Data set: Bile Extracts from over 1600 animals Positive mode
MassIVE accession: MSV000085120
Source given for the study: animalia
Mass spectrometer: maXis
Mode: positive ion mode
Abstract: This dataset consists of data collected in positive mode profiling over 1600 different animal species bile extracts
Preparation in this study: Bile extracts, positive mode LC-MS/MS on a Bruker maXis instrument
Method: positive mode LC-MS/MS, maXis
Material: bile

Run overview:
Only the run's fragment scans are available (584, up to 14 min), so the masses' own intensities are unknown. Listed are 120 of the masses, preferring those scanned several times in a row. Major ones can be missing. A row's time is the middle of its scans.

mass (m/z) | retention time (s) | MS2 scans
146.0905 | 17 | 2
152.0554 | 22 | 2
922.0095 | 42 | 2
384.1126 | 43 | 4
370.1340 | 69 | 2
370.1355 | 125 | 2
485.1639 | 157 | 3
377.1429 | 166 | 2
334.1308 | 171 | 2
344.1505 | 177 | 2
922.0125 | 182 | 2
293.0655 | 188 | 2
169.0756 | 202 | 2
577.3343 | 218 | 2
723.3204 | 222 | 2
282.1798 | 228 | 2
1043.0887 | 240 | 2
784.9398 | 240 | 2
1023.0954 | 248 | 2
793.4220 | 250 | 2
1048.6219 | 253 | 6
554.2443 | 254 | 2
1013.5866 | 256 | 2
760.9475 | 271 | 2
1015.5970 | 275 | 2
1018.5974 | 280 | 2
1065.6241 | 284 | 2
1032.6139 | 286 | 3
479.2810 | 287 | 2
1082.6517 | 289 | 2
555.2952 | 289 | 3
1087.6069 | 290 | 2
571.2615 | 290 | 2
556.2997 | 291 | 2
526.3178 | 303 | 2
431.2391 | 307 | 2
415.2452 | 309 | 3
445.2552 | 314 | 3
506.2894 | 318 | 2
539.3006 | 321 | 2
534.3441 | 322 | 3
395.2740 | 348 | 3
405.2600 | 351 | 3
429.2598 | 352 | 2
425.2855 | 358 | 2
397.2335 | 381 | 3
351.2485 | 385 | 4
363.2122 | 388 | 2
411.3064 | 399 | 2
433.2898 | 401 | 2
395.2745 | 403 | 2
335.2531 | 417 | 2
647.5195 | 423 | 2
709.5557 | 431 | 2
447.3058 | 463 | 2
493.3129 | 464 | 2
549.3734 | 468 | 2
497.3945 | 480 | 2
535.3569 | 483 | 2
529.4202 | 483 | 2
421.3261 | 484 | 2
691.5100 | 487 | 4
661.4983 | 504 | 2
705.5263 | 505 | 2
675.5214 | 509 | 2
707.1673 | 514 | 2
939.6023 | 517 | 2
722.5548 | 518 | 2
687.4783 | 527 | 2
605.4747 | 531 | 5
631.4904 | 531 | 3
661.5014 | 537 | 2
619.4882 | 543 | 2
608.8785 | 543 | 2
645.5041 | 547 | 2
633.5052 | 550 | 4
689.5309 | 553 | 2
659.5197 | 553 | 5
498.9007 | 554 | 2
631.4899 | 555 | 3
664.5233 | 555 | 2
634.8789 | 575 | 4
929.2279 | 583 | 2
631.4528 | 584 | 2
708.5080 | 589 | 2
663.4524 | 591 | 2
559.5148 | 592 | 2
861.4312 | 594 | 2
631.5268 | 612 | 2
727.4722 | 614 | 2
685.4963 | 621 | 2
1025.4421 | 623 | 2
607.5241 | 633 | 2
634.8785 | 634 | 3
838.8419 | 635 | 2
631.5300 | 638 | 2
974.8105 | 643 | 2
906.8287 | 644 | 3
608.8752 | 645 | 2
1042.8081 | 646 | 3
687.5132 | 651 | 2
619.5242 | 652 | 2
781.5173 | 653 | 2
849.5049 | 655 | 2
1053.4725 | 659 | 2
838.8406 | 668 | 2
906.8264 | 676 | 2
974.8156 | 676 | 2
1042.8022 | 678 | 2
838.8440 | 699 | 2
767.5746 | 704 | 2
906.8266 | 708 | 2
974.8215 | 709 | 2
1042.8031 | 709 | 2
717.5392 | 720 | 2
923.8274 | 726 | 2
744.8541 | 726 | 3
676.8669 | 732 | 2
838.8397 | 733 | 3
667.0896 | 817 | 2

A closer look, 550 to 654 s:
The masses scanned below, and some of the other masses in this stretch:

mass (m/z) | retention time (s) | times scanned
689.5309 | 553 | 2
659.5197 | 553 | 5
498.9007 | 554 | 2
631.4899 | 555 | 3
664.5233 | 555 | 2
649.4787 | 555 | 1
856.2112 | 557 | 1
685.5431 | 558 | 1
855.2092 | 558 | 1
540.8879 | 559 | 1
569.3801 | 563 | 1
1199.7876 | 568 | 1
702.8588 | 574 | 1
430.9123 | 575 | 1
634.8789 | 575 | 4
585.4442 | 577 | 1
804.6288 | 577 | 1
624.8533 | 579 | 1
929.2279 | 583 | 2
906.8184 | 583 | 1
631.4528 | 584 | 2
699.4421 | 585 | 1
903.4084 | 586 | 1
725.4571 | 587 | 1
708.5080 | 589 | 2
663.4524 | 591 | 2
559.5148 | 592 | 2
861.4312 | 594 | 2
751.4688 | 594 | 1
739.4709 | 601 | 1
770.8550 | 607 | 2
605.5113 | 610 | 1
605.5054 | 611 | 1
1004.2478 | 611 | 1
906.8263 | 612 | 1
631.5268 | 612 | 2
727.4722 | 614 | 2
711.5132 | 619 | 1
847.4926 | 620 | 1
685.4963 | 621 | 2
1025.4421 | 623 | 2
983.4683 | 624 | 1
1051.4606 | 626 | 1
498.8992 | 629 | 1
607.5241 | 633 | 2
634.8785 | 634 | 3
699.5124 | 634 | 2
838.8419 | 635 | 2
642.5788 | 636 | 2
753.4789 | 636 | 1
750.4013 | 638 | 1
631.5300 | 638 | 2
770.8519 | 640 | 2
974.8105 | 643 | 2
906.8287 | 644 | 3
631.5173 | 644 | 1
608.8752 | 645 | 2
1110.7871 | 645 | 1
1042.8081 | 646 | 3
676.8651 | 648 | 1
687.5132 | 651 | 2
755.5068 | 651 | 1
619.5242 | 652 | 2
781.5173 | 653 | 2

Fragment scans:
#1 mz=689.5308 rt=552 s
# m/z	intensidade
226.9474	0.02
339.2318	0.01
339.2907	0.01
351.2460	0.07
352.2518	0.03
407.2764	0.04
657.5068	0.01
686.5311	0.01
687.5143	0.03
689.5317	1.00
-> Ion formula probably C40H74NaO7+.

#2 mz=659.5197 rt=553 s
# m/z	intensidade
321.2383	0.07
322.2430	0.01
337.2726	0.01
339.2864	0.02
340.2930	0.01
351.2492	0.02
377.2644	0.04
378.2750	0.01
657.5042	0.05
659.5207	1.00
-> Ion formula probably C39H72NaO6+.
Assigned peaks: 321.2383 C18H34NaO3+; 659.5207 C39H72NaO6+ (precursor)

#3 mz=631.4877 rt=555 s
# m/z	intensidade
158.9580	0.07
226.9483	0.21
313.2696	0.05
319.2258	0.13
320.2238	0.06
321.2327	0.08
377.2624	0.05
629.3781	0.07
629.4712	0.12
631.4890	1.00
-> Ion formula C37H68NaO6+; adduct and structure open. A better scan would help confirm this.

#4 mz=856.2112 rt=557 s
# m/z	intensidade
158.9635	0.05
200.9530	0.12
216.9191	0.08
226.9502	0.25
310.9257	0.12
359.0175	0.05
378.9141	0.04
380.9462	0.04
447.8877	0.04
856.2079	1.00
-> Ion formula probably C42H40NaO18+. What was isolated is the M+1 isotope of that ion.

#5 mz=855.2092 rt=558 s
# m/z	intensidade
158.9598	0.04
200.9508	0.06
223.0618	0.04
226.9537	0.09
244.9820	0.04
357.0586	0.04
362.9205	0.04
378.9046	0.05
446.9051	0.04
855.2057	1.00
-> Ion formula probably C42H40NaO18+. A better scan would help confirm this.

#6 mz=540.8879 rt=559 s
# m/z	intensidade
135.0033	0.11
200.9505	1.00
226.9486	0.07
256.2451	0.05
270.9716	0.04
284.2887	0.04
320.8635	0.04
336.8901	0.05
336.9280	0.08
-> Reads as inorganic or metal-containing ion. Estimated probability 0.80.

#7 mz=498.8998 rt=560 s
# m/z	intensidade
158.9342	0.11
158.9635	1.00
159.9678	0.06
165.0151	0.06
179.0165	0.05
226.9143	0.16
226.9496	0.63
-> Reads as salt cluster ion. A better scan would help confirm this. Estimated probability 0.78.

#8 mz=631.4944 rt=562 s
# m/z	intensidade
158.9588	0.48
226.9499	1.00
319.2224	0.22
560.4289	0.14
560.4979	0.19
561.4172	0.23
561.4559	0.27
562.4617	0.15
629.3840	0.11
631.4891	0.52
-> Ion formula probably C37H68NaO6+. A better scan would help confirm this. Much of the strong signal is not assigned to this ion.

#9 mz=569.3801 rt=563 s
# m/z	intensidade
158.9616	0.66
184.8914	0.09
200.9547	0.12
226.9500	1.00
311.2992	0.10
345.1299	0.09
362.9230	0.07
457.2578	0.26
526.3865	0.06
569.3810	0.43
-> Ion formula C33H54NaO6+; adduct and structure open. Another ion of the same compound would help confirm this. Much of the strong signal is not assigned to this ion.

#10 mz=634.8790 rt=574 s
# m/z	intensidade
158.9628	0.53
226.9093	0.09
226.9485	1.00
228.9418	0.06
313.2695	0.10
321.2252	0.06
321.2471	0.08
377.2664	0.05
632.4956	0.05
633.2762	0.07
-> Reads as salt cluster ion. Estimated probability 0.80.

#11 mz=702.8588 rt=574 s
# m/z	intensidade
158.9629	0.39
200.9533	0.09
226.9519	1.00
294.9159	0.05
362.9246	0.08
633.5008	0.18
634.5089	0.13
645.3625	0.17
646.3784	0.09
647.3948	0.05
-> Reads as salt cluster ion. A better scan would help confirm this. Estimated probability 0.80.

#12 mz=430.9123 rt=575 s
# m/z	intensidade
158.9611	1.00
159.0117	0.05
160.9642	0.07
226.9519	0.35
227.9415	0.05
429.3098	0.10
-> Reads as salt cluster ion. Estimated probability 0.95.

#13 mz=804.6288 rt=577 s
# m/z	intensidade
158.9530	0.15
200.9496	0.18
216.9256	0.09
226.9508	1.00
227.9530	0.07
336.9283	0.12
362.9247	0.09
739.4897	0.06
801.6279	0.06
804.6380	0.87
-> Ion formula C46H87NNaO8+; adduct and structure open. Another ion of the same compound would help confirm this.

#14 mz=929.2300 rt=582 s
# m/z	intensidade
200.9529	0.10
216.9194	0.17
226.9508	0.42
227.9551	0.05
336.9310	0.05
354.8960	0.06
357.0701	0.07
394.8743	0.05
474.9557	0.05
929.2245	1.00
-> Reads as siloxane background ion. A better scan would help confirm this. Estimated probability 0.93.

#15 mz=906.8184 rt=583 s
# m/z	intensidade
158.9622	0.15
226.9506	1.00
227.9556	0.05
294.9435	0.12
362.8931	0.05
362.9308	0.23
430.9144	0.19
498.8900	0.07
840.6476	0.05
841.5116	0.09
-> Probably not a sample metabolite as such: salt cluster ion, C13H13O26Na14+. A better scan would help confirm this. Estimated probability 0.88.

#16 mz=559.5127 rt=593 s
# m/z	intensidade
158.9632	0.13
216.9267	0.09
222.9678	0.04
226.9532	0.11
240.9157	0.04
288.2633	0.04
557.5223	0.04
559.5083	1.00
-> Reads as inorganic or metal-containing ion. Estimated probability 0.80.

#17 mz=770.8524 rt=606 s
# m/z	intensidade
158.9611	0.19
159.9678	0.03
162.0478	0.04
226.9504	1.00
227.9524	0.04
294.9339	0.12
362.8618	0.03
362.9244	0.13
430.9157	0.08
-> Reads as salt cluster ion. Estimated probability 0.90.

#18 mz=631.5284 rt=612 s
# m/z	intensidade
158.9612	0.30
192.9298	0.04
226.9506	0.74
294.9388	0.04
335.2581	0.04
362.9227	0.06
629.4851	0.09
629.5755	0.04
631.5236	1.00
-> Reads as inorganic or metal-containing ion. Estimated probability 0.80.

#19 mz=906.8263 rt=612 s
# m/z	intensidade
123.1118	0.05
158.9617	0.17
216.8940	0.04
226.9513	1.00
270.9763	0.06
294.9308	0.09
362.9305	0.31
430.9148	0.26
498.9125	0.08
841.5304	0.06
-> Reads as salt cluster ion. A better scan would help confirm this. Estimated probability 0.88.

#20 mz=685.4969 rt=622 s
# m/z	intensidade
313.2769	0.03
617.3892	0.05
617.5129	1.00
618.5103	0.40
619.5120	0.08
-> Reads as siloxane background ion. A better scan would help confirm this. Estimated probability 0.86.

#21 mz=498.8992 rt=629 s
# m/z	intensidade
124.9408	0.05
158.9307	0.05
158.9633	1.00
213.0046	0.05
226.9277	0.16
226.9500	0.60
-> Reads as salt cluster ion. A better scan would help confirm this. Estimated probability 0.78.

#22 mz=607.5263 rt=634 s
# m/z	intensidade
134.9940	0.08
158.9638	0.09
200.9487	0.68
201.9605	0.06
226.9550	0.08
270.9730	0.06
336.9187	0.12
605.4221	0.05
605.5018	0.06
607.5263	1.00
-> Reads as inorganic or metal-containing ion. Estimated probability 0.80.

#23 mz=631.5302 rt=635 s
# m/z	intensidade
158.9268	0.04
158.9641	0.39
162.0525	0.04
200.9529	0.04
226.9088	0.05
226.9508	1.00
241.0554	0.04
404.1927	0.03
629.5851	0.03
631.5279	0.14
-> Reads as inorganic or metal-containing ion. A better scan would help confirm this. Estimated probability 0.70.

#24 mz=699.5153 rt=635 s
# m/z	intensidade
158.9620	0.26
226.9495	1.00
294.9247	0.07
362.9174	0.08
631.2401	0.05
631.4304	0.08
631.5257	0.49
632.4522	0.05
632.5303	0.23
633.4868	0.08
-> Reads as inorganic or metal-containing ion. A better scan would help confirm this. Estimated probability 0.76.

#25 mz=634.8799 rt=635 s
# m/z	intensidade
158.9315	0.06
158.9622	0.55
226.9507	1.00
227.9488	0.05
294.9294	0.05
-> Reads as salt cluster ion. Estimated probability 0.80.

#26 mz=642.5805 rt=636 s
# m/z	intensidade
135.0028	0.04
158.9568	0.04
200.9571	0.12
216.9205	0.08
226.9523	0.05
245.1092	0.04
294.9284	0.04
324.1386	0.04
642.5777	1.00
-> Ion formula probably C42H76NO3+. A better scan would help confirm this.

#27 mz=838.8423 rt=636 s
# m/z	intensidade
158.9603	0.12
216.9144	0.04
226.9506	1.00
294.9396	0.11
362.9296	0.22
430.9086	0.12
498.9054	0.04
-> Reads as salt cluster ion. Estimated probability 0.89.

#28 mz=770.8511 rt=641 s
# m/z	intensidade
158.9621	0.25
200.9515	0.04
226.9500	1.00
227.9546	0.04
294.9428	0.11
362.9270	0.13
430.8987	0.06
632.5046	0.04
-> Reads as salt cluster ion. Estimated probability 0.90.

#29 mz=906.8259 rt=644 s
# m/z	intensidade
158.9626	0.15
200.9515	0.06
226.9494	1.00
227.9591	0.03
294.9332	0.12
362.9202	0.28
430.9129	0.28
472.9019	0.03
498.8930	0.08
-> Reads as salt cluster ion. Estimated probability 0.90.

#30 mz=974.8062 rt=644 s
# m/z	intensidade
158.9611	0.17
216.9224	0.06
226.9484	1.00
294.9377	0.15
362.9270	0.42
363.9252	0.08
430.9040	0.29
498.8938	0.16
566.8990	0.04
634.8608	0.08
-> Ion formula probably C63H108NO6+. A better scan would help confirm this. Much of the strong signal is not assigned to this ion.

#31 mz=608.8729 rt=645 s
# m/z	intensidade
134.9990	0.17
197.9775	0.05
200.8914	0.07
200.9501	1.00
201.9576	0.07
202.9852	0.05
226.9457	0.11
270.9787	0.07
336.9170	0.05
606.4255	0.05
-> Reads as inorganic or metal-containing ion. Estimated probability 0.80.

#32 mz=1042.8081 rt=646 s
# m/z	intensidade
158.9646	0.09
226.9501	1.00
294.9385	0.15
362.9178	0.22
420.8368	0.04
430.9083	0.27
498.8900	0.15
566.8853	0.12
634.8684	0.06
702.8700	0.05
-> Ion formula probably C64H109NNaO8+. Another ion of the same compound would help confirm this. Much of the strong signal is not assigned to this ion.

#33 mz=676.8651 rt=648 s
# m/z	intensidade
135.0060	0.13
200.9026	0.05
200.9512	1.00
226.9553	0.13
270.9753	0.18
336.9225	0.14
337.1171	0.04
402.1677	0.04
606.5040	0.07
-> Reads as inorganic or metal-containing ion. Estimated probability 0.80.

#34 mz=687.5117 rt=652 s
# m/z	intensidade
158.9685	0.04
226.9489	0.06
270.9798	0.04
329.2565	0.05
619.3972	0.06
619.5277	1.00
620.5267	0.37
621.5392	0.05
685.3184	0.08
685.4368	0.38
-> Reads as inorganic or metal-containing ion. Estimated probability 0.80.

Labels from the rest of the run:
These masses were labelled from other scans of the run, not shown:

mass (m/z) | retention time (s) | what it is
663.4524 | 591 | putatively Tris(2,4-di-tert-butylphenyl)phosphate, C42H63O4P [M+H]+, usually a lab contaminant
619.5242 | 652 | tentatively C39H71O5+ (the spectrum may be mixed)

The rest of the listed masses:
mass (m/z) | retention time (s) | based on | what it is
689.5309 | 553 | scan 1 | tentatively C40H74NaO7+
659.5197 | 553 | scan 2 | tentatively C39H72NaO6+
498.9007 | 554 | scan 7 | probably a salt cluster ion
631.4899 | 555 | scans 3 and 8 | probably C37H68NaO6+
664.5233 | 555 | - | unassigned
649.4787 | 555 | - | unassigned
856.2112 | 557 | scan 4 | perhaps an isotope peak of C42H40NaO18+
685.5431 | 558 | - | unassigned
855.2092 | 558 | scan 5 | tentatively C42H40NaO18+
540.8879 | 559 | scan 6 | probably an inorganic or metal-containing ion
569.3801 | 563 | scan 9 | probably C33H54NaO6+ (the spectrum may be mixed)
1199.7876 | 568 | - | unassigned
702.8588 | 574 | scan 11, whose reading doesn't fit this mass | unassigned
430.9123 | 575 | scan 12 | probably a salt cluster ion
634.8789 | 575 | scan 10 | probably a salt cluster ion
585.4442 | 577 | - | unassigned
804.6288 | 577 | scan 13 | probably C46H87NNaO8+
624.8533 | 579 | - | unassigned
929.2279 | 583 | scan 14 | probably a siloxane background ion
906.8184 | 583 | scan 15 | probably a salt cluster ion
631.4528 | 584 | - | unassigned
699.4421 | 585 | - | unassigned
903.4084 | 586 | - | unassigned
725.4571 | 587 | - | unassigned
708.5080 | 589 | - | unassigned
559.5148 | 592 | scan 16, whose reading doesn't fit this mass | unassigned
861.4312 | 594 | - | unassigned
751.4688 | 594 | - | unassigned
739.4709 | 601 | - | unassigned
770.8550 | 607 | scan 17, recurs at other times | probably a salt cluster ion (perhaps background, or a peak's tail)
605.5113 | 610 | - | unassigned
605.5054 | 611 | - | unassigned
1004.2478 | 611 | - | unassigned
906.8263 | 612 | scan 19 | probably a salt cluster ion
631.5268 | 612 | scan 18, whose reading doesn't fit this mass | unassigned
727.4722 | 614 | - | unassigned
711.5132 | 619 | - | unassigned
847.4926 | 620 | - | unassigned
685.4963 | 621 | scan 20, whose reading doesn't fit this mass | unassigned
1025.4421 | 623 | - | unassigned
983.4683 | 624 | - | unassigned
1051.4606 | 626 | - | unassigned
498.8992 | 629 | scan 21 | probably a salt cluster ion
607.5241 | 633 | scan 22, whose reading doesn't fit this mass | unassigned
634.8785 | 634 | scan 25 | probably a salt cluster ion
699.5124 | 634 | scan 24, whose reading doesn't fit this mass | unassigned
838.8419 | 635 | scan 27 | probably a salt cluster ion
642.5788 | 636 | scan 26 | tentatively C42H76NO3+
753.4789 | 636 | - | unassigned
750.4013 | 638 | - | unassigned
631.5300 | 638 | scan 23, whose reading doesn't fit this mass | unassigned
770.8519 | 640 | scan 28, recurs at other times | probably a salt cluster ion (perhaps background, or a peak's tail)
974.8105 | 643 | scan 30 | tentatively C63H108NO6+ (the spectrum may be mixed)
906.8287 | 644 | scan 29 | probably a salt cluster ion
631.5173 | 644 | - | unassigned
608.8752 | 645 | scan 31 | probably an inorganic or metal-containing ion
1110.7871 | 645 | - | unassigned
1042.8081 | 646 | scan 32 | tentatively C64H109NNaO8+ (the spectrum may be mixed)
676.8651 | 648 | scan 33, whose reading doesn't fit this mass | unassigned
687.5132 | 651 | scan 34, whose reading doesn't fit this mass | unassigned
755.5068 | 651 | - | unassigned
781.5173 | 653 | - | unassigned